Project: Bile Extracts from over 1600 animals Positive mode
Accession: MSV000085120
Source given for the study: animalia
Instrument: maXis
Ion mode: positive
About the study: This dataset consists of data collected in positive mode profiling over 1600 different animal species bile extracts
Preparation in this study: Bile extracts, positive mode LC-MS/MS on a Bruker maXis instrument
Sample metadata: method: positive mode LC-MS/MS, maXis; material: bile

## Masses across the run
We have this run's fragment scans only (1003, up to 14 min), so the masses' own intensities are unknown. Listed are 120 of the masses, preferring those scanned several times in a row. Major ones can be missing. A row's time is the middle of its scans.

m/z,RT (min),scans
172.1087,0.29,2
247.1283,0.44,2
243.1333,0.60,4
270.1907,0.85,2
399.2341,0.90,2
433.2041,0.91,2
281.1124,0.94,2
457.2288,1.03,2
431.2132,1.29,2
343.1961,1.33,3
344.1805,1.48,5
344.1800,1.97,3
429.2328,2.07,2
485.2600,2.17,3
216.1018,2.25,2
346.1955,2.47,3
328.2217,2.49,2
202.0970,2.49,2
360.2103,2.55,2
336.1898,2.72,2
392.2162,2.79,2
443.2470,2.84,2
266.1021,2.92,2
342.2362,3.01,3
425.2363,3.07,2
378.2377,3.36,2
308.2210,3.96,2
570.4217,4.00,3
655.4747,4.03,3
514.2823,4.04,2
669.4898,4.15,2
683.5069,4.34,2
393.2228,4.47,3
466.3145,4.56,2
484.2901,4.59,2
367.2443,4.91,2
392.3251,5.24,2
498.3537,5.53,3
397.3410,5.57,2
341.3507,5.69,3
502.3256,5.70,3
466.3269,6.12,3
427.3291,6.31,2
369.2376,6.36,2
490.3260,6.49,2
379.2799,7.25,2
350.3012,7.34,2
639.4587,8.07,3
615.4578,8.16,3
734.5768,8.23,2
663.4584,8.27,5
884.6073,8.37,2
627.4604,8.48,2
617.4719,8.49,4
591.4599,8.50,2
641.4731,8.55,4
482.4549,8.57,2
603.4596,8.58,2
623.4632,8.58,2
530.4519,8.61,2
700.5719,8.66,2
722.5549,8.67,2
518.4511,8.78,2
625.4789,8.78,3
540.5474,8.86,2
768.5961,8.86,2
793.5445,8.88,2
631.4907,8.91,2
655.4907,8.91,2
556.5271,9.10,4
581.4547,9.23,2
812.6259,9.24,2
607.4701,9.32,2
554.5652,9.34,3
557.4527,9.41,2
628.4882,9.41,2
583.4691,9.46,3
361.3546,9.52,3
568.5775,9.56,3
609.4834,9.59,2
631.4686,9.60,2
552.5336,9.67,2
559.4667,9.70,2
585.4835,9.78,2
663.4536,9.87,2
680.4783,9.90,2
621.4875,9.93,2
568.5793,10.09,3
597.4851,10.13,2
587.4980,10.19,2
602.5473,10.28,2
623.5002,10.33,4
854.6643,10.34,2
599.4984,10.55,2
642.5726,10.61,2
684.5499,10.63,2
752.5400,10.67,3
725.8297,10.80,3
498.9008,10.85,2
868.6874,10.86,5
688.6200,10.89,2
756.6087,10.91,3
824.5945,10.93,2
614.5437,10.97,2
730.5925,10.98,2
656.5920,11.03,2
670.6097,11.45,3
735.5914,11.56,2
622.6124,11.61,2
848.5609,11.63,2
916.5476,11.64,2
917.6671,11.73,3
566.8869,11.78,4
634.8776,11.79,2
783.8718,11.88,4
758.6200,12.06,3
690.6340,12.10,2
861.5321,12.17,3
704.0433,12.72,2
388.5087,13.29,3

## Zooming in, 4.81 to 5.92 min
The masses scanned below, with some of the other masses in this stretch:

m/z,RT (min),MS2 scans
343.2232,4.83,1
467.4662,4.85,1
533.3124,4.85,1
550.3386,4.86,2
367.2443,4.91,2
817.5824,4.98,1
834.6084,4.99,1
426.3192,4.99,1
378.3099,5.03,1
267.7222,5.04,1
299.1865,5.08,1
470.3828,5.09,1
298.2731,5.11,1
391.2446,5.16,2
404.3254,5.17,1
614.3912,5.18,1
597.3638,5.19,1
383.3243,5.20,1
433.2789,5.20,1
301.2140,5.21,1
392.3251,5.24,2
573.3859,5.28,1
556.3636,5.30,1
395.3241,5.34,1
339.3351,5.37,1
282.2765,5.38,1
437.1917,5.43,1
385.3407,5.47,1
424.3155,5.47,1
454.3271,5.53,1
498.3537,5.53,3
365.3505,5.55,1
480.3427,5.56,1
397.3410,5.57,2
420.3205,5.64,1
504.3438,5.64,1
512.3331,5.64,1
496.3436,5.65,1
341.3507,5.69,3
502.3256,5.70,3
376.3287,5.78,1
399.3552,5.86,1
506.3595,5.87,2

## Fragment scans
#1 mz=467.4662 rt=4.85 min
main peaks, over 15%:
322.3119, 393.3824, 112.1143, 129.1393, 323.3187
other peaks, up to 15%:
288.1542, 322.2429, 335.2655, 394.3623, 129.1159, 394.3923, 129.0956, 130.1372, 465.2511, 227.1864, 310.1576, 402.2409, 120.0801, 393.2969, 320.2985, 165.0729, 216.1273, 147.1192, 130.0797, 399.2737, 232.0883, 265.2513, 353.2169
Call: Probably FA 18:1 amide of spermine, C28H58N4O, as [M+H]+.
Assigned peaks:
  120.0801 = C8H10N+
  129.1393 = C7H17N2+
  227.1864 = C11H23N4O+
  322.3119 = C21H40NO+
  323.3187 = C19H39N4+
  393.3824 = C25H49N2O+ (C3H10N2 lost)

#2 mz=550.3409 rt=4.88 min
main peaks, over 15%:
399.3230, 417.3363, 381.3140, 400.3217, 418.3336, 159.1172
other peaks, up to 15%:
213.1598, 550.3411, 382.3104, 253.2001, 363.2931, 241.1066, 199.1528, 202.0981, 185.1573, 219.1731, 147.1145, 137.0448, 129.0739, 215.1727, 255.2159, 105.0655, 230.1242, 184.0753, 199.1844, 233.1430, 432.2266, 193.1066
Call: Tentative composition C27H52NO8S+.
Assigned peaks:
  129.0739 = C7H13S+
  137.0448 = C4H9O5+
  159.1172 = C12H15+
  184.0753 = C12H10NO+
  193.1066 = C8H17O5+
  199.1528 = C12H23S+
  219.1731 = C15H23O+
  241.1066 = C12H17O5+
  253.2001 = C16H29S+
  255.2159 = C16H31S+
  363.2931 = C20H43O3S+
  381.3140 = C24H45OS+
  417.3363 = C24H49O3S+
  550.3411 = C27H52NO8S+ precursor

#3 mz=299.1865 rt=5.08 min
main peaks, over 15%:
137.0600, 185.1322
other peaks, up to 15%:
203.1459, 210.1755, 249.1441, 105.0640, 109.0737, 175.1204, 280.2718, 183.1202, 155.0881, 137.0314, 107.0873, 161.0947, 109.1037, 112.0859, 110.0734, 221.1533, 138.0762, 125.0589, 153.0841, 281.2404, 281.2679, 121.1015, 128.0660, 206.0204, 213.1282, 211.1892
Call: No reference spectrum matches. No formula scored well. Low-mass fragments fit 121.1015 C9H13+.

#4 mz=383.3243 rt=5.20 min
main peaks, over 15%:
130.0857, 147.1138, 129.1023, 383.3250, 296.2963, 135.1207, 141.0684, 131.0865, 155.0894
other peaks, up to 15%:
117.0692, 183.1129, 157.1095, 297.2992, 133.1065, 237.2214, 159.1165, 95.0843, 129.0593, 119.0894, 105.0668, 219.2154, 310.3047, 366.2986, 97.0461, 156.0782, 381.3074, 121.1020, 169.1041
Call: Ion C22H43N2O3+, likely [M+H]+ of C22H42N2O3; structure open.
Assigned peaks:
  95.0843 = C7H11+
  105.0668 = C3H9N2O2+
  117.0692 = C9H9+
  121.1020 = C9H13+
  129.1023 = C6H13N2O+
  130.0857 = C6H12NO2+
  141.0684 = C11H9+
  147.1138 = C6H15N2O2+
  159.1165 = C12H15+
  183.1129 = C9H15N2O2+
  237.2214 = C16H29O+
  296.2963 = C19H38NO+ (C3H5NO2 lost)
  366.2986 = C22H40NO3+ (NH3 lost)
  383.3250 = C22H43N2O3+ precursor

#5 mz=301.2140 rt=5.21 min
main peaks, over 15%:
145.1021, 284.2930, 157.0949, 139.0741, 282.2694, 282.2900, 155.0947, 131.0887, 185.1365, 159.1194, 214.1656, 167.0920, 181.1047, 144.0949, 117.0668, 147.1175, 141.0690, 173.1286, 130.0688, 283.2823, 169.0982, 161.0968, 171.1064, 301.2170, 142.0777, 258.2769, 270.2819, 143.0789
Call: Tentative composition C20H29O2+. Some main peaks are unassigned, so the spectrum may be mixed.

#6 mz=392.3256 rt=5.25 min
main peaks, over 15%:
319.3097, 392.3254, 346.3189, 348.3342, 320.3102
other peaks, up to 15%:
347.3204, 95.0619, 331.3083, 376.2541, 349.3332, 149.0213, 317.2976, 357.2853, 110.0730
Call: Ion C23H42N3O2+, likely [M+H]+ of C23H41N3O2; structure open.
Candidates for C23H41N3O2 [M+H]+, with the chance of each:
  CCCCCCCCC=CCCCCCCCNC(Cc1cnc[nH]1)C(=O)O (in silico) (9%)
  CCCCCCCCCCCCCCCCC1NC(C(=O)O)Cc2[nH]cnc21 (in silico) (6%)
  not listed (85%)
Assigned peaks:
  319.3097 = C21H39N2+ (C2H3NO2 lost)
  331.3083 = C22H39N2+ (CH3NO2 lost)
  346.3189 = C22H40N3+ (CH2O2 lost)
  348.3342 = C22H42N3+ (CO2 lost)
  392.3254 = C23H42N3O2+ precursor

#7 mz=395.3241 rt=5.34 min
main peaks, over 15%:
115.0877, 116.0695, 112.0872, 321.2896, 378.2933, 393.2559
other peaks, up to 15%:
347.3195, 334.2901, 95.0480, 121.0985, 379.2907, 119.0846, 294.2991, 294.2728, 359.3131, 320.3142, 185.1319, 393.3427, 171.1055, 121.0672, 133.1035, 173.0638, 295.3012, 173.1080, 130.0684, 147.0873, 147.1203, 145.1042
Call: Probably FA 18:2 amide of ornithine, C23H42N2O3, as [M+H]+.
Assigned peaks:
  95.0480 = C6H7O+
  115.0877 = C5H11N2O+
  116.0695 = C5H10NO2+
  119.0846 = C9H11+
  173.1080 = C11H13N2+
  185.1319 = C14H17+
  295.3012 = C20H39O+
  321.2896 = C20H37N2O+ (C3H6O2 lost)

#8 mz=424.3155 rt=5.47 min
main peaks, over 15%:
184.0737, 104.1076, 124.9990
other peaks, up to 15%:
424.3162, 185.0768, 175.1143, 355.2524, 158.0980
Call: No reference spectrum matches. Tentative formulas, best first: C23H42N3O4+ 0.30. Low-mass fragments fit 104.1076 C5H14NO+. Often a marker: 104.1076 (choline); isomers are possible.

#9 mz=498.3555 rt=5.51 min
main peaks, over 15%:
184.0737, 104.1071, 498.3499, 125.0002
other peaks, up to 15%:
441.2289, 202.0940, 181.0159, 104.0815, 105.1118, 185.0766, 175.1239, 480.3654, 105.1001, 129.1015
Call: [M+H]+ of C24H52NO7P; a weak lead is 1-O-(1-hydroxyhexadecyl)-glycero-3-phosphocholine, CCCCCCCCCCCCCCCC(O)OCC(O)COP(=O)([O-])OCC[N+](C)(C)C or something close to it.
Assigned peaks:
  104.1071 = C5H14NO+
  125.0002 = C2H6O4P+
  498.3499 = C24H53NO7P+ precursor

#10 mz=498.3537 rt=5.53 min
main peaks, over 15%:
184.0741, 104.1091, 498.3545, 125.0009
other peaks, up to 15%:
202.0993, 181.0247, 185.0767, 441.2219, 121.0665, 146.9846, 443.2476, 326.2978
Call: Tentative composition C24H53NO7P+. This ion alone may not settle the call.

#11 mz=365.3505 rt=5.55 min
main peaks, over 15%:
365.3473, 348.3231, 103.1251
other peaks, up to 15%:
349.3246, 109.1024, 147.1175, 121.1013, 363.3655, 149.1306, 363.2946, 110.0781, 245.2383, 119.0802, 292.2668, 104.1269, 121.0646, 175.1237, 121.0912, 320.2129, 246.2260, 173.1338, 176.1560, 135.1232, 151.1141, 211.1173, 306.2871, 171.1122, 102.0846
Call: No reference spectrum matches. No formula scored well. Neutral losses: NH3 to 348.3231. Low-mass fragments fit 121.1013 C9H13+, 119.0802 C4H11N2O2+, 109.1024 C8H13+.

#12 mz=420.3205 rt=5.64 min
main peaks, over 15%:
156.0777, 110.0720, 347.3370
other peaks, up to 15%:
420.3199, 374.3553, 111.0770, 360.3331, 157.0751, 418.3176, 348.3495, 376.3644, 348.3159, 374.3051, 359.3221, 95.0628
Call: A weak lead: FA 18:1 amide of histidine, C24H41N3O3, [M+H]+.
Assigned peaks:
  110.0720 = C5H8N3+
  157.0751 = C10H9N2+
  420.3199 = C24H42N3O3+ precursor

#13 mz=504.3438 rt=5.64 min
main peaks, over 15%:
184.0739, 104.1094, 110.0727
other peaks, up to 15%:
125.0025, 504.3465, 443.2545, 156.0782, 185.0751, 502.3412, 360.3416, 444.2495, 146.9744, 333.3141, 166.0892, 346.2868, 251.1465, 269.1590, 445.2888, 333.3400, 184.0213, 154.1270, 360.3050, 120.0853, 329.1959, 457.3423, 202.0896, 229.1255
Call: Tentative composition C26H51NO6P+.
Assigned peaks:
  156.0782 = C4H15NO3P+
  333.3141 = C23H41O+
  504.3465 = C26H51NO6P+ precursor

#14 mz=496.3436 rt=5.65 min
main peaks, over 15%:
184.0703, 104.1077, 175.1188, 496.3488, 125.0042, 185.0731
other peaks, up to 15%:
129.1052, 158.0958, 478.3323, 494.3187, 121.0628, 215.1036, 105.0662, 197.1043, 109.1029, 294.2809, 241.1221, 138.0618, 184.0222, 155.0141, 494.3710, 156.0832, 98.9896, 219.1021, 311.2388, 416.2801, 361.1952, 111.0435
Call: Tentative composition C24H51NO7P+. A better scan would help confirm this.

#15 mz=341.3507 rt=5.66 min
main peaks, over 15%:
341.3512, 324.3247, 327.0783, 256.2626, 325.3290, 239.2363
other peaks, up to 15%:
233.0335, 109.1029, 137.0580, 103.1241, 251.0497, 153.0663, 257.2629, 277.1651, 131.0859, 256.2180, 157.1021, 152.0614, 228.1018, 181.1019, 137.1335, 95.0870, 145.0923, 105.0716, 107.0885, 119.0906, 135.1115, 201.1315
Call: Ion C21H45N2O+, likely [M+H]+ of C21H44N2O; structure open.
Assigned peaks:
  103.1241 = C5H15N2+
  137.1335 = C10H17+
  239.2363 = C16H31O+
  256.2626 = C16H34NO+ (C5H11N lost)
  324.3247 = C21H42NO+ (NH3 lost)
  341.3512 = C21H45N2O+ precursor

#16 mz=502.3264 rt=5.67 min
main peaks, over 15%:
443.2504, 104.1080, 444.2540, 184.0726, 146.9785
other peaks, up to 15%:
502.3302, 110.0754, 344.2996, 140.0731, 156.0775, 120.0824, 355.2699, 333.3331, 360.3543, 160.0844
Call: Ion C24H50NNaO6P+, likely [M+Na]+ of C24H50NO6P; structure open.
Assigned peaks:
  104.1080 = C5H14NO+
  443.2504 = C21H41NaO6P+ (C3H9N lost)
  502.3302 = C24H50NNaO6P+ precursor

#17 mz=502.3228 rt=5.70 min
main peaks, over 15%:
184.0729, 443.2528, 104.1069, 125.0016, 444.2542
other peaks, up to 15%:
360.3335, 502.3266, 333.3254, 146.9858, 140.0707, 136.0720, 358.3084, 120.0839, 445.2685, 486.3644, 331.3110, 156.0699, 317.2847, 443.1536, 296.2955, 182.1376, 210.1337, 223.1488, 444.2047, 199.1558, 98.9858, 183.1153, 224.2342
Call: Tentative composition C24H50NNaO6P+. Likely class: Glycerophospholipids.
Assigned peaks:
  104.1069 = C5H14NO+
  136.0720 = C6H11NNaO+
  140.0707 = C7H10NO2+
  223.1488 = C17H19+
  296.2955 = C19H38NO+
  317.2847 = C22H37O+
  443.2528 = C21H41NaO6P+ (C3H9N lost)
  445.2685 = C21H43NaO6P+ (C3H7N lost)
  502.3266 = C24H50NNaO6P+ precursor

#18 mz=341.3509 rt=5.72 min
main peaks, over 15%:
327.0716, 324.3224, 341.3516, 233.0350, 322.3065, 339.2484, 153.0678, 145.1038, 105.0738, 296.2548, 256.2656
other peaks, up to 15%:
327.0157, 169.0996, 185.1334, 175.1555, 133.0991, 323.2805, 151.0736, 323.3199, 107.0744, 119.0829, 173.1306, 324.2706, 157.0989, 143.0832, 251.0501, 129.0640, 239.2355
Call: Tentative composition C21H45N2O+. A better scan would help confirm this. Some main peaks are unassigned, so the spectrum may be mixed.

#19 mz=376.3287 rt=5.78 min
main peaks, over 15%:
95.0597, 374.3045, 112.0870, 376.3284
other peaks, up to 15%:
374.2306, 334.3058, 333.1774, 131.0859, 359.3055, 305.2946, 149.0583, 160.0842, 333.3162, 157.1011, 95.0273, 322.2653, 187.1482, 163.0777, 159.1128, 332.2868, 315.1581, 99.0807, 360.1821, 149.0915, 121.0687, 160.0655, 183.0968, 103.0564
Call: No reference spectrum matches. No formula scored well. Low-mass fragments fit 157.1011 C12H13+, 131.0859 C10H11+.

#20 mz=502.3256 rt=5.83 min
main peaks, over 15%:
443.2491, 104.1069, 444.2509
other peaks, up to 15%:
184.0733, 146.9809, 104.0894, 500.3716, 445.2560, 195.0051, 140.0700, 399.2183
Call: Ion C24H50NNaO6P+, likely [M+Na]+ of C24H50NO6P; structure open.
Assigned peaks:
  104.1069 = C5H14NO+
  146.9809 = C2H5NaO4P+
  443.2491 = C21H41NaO6P+ (C3H9N lost)

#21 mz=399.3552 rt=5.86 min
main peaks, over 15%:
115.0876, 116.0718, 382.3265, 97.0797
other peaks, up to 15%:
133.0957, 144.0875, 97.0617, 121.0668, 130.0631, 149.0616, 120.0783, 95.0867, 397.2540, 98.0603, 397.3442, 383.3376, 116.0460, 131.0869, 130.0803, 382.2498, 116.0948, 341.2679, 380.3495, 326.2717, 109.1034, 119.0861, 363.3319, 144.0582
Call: [M+H]+ of C23H46N2O3; a weak lead is 5-amino-2-(octadecanoylamino)pentanoic acid, CCCCCCCCCCCCCCCCCC(=O)NC(CCCN)C(=O)O or something close to it.
Candidates for C23H46N2O3 [M+H]+, with the chance of each:
  5-amino-2-(octadecanoylamino)pentanoic acid, CCCCCCCCCCCCCCCCCC(=O)NC(CCCN)C(=O)O (37%)
  not listed (63%)
Assigned peaks:
  95.0867 = C7H11+
  98.0603 = C5H8NO+
  115.0876 = C5H11N2O+
  116.0718 = C5H10NO2+
  119.0861 = C9H11+
  133.0957 = C5H13N2O2+

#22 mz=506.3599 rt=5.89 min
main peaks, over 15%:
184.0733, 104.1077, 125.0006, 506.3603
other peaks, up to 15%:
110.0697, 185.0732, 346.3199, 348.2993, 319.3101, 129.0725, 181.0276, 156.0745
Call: A weak lead: LPC O-18:2, C26H52NO6P, [M+H]+.
Assigned peaks:
  104.1077 = C5H14NO+
  125.0006 = C2H6O4P+
  184.0733 = C5H15NO4P+
  506.3603 = C26H53NO6P+ precursor

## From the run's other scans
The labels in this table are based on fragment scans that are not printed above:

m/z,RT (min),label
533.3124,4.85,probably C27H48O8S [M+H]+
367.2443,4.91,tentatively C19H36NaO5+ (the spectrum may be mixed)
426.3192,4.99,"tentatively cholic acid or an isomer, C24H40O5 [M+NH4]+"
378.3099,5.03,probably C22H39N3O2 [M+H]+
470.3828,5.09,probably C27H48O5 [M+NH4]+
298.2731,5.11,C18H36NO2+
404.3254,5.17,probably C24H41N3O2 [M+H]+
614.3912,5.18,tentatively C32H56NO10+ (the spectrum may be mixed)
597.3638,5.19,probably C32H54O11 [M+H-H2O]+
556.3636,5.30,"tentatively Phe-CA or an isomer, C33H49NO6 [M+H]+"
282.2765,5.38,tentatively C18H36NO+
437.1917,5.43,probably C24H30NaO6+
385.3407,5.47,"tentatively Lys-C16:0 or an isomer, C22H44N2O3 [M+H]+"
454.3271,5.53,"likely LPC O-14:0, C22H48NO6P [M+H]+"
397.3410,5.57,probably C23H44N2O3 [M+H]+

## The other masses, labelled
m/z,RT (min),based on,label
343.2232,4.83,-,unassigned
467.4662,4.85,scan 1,"likely FA 18:1 amide of spermine, C28H58N4O [M+H]+"
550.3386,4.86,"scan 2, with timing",probably [M+NH4]+ of the molecule that gives 533.3124 (C27H48O8S)
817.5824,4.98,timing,probably [2M+H]+ of the molecule that gives 426.3192 (tentatively cholic acid or an isomer)
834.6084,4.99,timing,probably [2M+NH4]+ of the molecule that gives 426.3192 (tentatively cholic acid or an isomer)
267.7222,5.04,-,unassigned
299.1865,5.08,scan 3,unassigned
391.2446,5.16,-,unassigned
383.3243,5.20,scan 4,probably C22H42N2O3 [M+H]+
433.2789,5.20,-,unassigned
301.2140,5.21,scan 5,tentatively C20H29O2+ (the spectrum may be mixed)
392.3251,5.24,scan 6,probably C23H41N3O2 [M+H]+
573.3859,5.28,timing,probably [M+NH4]+ of the molecule that gives 556.3636 (tentatively Phe-CA or an isomer)
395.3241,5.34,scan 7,"likely FA 18:2 amide of ornithine, C23H42N2O3 [M+H]+"
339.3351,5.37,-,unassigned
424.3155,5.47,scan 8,unassigned
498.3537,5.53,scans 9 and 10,"tentatively 1-O-(1-hydroxyhexadecyl)-glycero-3-phosphocholine or an isomer, C24H52NO7P [M+H]+"
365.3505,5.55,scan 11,unassigned
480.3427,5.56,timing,probably [M+H-H2O]+ of the molecule that gives 498.3537 (C24H52NO7P)
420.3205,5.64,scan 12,"tentatively FA 18:1 amide of histidine, C24H41N3O3 [M+H]+"
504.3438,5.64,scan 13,tentatively C26H51NO6P+
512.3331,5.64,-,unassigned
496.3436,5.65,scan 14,tentatively C24H51NO7P+
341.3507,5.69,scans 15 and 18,probably C21H44N2O [M+H]+
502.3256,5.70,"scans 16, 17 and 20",probably C24H50NO6P [M+Na]+
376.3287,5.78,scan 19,unassigned
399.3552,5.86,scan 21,"tentatively 5-amino-2-(octadecanoylamino)pentanoic acid or an isomer, C23H46N2O3 [M+H]+"
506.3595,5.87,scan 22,"tentatively LPC O-18:2, C26H52NO6P [M+H]+"

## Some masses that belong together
- At 4.85 min, 2 masses probably come from one molecule, C27H48O8S: 533.3124 [M+H]+ and 550.3386 [M+NH4]+.
- At 4.99 min, 3 masses probably come from one molecule, tentatively cholic acid or an isomer (C24H40O5): 426.3192 [M+NH4]+, 817.5824 [2M+H]+ and 834.6084 [2M+NH4]+.
- At 5.30 min, 2 masses probably come from one molecule, tentatively Phe-CA or an isomer (C33H49NO6): 556.3636 [M+H]+ and 573.3859 [M+NH4]+.
- At 5.53 min, 2 masses probably come from one molecule, tentatively 1-O-(1-hydroxyhexadecyl)-glycero-3-phosphocholine or an isomer (C24H52NO7P): 498.3537 [M+H]+ and 480.3427 [M+H-H2O]+.